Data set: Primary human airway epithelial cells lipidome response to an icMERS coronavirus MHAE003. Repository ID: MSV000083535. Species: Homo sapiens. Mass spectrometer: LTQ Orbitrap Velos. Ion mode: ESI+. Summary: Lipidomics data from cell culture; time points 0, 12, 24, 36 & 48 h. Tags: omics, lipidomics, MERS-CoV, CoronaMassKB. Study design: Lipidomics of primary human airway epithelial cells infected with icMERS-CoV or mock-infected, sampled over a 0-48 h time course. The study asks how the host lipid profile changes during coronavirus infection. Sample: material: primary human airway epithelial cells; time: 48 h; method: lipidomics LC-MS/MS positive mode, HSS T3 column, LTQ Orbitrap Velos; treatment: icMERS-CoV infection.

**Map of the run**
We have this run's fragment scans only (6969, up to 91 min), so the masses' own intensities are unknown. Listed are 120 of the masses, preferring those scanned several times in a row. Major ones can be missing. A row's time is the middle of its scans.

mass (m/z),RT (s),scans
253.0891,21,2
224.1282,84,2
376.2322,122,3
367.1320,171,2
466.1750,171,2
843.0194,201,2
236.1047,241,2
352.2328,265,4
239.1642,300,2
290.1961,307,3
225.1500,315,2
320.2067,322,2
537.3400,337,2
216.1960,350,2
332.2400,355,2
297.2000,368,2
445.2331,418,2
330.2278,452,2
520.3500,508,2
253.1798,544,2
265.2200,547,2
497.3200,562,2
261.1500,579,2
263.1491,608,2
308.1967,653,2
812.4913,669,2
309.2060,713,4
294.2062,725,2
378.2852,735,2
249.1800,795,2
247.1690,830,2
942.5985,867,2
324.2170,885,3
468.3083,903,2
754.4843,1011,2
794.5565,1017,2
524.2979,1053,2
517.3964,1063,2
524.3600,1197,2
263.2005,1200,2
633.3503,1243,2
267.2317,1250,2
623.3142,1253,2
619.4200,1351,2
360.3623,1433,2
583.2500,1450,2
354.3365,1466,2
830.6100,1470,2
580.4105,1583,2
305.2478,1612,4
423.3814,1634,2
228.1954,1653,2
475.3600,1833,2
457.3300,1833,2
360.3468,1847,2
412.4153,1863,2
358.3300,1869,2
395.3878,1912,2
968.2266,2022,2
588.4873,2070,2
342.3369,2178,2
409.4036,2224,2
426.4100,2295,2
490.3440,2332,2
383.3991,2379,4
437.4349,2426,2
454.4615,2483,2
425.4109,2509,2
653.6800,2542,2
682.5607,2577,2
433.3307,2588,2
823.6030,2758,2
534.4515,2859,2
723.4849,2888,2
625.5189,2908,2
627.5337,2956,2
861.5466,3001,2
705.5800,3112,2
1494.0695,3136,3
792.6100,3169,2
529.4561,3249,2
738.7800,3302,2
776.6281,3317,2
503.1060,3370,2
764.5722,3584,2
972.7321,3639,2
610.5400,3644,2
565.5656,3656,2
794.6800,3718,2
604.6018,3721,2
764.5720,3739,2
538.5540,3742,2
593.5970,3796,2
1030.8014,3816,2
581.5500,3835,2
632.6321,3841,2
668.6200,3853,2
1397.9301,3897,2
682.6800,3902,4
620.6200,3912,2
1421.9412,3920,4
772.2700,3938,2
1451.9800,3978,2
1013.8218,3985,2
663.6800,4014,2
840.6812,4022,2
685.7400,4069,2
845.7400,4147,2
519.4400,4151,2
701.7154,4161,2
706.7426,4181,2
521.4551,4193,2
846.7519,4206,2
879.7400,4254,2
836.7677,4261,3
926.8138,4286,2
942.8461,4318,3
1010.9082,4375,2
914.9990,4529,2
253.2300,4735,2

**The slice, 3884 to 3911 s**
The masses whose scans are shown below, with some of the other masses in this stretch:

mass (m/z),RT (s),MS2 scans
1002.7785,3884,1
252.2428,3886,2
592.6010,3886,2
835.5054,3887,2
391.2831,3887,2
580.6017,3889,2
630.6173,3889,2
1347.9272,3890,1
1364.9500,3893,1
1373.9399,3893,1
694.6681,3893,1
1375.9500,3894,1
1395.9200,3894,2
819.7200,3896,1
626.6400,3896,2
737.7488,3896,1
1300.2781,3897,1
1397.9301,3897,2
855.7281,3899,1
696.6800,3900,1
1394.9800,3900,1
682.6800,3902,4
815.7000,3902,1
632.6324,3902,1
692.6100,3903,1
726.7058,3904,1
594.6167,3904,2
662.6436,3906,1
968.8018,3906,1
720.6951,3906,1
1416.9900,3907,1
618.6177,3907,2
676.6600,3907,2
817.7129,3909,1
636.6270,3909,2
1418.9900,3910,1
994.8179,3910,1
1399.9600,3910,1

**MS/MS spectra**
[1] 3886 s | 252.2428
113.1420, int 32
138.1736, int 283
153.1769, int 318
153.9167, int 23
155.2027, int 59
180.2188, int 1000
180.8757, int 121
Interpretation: The ion is C15H30N3+. A better scan would help confirm this. Much of the strong signal is not assigned to this ion.

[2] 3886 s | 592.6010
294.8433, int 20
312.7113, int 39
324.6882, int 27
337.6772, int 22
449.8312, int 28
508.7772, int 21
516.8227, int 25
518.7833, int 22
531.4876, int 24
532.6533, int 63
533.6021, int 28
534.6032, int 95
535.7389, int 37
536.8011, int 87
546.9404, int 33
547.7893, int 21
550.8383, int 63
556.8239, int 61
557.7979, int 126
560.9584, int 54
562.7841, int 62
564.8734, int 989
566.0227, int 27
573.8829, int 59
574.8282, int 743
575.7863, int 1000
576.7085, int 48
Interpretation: Reads as inorganic or metal-containing ion. (p = 0.65)

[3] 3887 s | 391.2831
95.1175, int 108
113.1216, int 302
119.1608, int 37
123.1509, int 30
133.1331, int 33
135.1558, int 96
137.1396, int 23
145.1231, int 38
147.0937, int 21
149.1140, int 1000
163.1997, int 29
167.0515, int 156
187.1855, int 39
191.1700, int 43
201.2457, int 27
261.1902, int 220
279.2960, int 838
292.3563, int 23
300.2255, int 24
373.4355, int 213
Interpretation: The ion is C24H39O4+. A better scan would help confirm this. Much of the strong signal is not assigned to this ion.

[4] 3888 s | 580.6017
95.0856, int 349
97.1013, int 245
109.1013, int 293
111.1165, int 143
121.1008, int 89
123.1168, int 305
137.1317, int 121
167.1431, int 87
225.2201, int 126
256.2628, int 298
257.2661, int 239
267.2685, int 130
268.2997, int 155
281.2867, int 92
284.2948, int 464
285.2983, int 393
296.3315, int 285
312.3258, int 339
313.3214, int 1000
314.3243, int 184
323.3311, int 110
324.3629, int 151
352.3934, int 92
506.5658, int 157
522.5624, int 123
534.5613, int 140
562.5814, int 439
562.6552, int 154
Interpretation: C38H78NO2+; most likely C38H77NO2 as [M+H]+. No structure assigned. (p = 0.89).
Peak formulas, by exact mass:
  m/z 95.0856 C7H11+
  m/z 97.1013 C7H13+
  m/z 109.1013 C8H13+
  m/z 111.1165 C8H15+
  m/z 121.1008 C9H13+
  m/z 123.1168 C9H15+
  m/z 137.1317 C10H17+
  m/z 167.1431 C11H19O+
  m/z 225.2201 C15H29O+
  m/z 256.2628 C16H34NO+
  m/z 267.2685 C18H35O+
  m/z 268.2997 C18H38N+
  m/z 284.2948 C18H38NO+
  m/z 296.3315 C20H42N+
  m/z 312.3258 C20H42NO+
  m/z 323.3311 C22H43O+
  m/z 324.3629 C22H46N+
  m/z 352.3934 C24H50N+
  m/z 506.5658 C35H72N+ (loss of C3H6O2)
  m/z 522.5624 C35H72NO+ (loss of C3H6O)
  m/z 534.5613 C36H72NO+ (loss of C2H6O)

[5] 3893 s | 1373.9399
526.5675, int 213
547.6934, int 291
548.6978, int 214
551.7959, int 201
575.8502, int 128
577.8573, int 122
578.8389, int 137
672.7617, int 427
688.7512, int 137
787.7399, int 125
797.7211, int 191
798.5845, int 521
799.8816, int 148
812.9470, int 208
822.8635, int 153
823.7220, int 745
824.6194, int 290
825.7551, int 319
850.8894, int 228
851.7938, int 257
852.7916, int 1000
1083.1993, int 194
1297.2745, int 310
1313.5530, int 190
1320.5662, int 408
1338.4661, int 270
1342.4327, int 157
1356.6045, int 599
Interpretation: Ion formula probably C75H139O17P2+. This ion alone may not settle the call. Much of the strong signal is not assigned to this ion.

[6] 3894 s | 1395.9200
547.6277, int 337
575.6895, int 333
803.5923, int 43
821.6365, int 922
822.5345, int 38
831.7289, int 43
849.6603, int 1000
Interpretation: Ion formula probably C75H138NaO17P2+. A better scan would help confirm this. Much of the strong signal is not assigned to this ion.

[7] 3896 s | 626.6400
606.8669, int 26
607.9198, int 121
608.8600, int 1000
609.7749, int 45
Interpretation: Reads as inorganic or metal-containing ion. (p = 0.80)

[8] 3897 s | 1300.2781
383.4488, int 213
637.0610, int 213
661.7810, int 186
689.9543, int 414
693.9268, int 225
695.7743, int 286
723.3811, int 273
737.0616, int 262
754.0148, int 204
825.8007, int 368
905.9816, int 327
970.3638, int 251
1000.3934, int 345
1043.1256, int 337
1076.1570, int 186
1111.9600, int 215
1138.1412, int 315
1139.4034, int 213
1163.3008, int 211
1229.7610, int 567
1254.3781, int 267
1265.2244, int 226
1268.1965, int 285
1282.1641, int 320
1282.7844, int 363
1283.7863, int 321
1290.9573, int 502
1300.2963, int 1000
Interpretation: Ion formula probably C84H167N2O6+. This ion alone may not settle the call. Much of the strong signal is not assigned to this ion.

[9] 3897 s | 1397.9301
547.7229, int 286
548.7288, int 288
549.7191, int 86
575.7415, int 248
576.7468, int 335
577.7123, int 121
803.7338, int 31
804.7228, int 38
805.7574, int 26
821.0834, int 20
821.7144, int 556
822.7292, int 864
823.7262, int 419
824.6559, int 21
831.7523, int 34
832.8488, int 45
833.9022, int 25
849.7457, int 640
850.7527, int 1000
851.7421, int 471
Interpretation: Ion formula probably C75H138NaO17P2+. What was isolated is the M+2 isotope of that ion.

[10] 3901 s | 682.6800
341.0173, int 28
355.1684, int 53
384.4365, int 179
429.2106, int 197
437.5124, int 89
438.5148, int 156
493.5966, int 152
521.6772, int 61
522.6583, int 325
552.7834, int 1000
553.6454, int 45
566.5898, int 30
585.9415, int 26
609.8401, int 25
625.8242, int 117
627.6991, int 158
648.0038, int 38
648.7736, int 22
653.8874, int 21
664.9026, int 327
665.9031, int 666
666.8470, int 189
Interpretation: Reads as inorganic or metal-containing ion. (p = 0.65)

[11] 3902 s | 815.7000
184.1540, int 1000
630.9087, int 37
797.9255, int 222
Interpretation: Ion formula probably C47H96N2O6P+. Much of the strong signal is not assigned to this ion.

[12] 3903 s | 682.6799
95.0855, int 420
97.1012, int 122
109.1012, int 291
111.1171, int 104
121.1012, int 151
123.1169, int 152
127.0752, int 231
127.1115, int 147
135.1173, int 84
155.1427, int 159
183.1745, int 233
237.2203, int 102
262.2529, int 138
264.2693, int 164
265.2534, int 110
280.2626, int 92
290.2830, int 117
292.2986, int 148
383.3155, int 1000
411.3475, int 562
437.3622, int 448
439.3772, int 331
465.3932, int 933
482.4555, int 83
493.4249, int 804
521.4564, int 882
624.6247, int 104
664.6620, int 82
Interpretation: By mass alone: 135.1173 C10H15+, 123.1169 C9H15+, 121.1012 C9H13+, 111.1171 C8H15+, 109.1012 C8H13+, 97.1012 C7H13+, 95.0855 C7H11+.

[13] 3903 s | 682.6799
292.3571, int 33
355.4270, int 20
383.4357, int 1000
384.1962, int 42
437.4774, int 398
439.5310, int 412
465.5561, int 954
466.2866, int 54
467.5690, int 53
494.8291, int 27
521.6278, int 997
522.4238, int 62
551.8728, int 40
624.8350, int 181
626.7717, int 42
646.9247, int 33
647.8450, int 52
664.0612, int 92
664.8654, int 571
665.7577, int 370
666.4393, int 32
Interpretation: Reads as inorganic or metal-containing ion. (p = 0.65)

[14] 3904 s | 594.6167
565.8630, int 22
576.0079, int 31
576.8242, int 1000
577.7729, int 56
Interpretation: The ion is C39H80NO2+. A better scan would help confirm this. Much of the strong signal is not assigned to this ion.

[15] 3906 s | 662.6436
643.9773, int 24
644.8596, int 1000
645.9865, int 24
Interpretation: The ion is C43H84NO3+. A better scan would help confirm this. Much of the strong signal is not assigned to this ion.

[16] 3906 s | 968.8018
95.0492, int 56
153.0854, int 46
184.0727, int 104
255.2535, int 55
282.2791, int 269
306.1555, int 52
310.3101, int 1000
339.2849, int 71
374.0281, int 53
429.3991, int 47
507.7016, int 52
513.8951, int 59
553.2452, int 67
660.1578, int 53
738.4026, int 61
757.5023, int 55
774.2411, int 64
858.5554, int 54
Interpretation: Tentatively CCCCCCCCC=CCCCCCCCC(=O)OC(COC=CCCCCCCCCCCCCCC)COP(=O)(O)OCCNC(=O)CCCCCCCCCCCCCCCCC or a related isomer (C57H110NO8P, [M+H]+). (p = 0.50).
Peak formulas, by exact mass:
  m/z 95.0492 C6H7O+
  m/z 184.0727 C5H15NO4P+
  m/z 282.2791 C18H36NO+
  m/z 310.3101 C20H40NO+

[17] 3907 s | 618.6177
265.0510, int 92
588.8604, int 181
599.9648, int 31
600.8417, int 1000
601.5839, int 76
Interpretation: The ion is C41H80NO2+. A better scan would help confirm this. Much of the strong signal is not assigned to this ion.

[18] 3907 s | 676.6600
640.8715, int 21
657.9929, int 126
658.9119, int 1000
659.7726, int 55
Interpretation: Reads as inorganic or metal-containing ion. (p = 0.65)

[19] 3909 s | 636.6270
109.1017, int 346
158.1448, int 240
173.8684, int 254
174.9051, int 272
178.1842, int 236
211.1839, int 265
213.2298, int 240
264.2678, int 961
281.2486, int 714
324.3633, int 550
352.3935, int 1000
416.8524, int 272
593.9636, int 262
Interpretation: Tentatively the lipid Cer 41:1;O2 (C41H81NO3, [M+H]+). (p = 0.51).
Peak formulas, by exact mass:
  m/z 109.1017 C8H13+
  m/z 264.2678 C18H34N+
  m/z 281.2486 C18H33O2+
  m/z 324.3633 C22H46N+
  m/z 352.3935 C24H50N+

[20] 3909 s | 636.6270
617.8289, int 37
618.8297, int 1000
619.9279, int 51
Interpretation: Ion formula probably C41H82NO3+. A better scan would help confirm this.

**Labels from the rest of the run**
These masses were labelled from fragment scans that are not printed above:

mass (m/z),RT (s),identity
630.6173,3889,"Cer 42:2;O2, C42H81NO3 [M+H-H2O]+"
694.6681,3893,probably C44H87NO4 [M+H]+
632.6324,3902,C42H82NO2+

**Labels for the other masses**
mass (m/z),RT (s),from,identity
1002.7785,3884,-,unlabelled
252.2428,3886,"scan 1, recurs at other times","probably C15H30N3+ (the spectrum may be mixed) (perhaps background, or a peak's tail)"
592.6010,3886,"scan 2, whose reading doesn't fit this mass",unlabelled
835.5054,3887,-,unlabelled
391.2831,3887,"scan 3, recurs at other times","probably C24H39O4+ (the spectrum may be mixed) (perhaps background, or a peak's tail)"
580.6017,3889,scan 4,probably C38H77NO2 [M+H]+
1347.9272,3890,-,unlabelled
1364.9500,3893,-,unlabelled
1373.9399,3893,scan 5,tentatively C75H139O17P2+ (the spectrum may be mixed)
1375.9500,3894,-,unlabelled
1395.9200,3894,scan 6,tentatively C75H138NaO17P2+ (the spectrum may be mixed)
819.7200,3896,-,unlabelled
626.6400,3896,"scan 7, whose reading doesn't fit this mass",unlabelled
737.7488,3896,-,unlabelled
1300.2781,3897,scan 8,tentatively C84H167N2O6+ (the spectrum may be mixed)
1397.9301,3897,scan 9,perhaps an isotope peak of C75H138NaO17P2+
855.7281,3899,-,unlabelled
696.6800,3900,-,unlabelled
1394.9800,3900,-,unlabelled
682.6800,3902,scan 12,unlabelled
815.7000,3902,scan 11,tentatively C47H96N2O6P+ (the spectrum may be mixed)
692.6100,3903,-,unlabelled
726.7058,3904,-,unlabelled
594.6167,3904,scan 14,probably C39H80NO2+ (the spectrum may be mixed)
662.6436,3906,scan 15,probably C43H84NO3+ (the spectrum may be mixed)
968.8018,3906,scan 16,"tentatively CCCCCCCCC=CCCCCCCCC(=O)OC(COC=CCCCCCCCCCCCCCC)COP(=O)(O)OCCNC(=O)CCCCCCCCCCCCCCCCC or an isomer, C57H110NO8P [M+H]+"
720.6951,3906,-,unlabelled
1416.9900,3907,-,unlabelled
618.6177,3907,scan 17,probably C41H80NO2+ (the spectrum may be mixed)
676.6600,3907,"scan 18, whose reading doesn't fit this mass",unlabelled
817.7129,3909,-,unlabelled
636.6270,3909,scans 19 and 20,"tentatively Cer 41:1;O2, C41H81NO3 [M+H]+"
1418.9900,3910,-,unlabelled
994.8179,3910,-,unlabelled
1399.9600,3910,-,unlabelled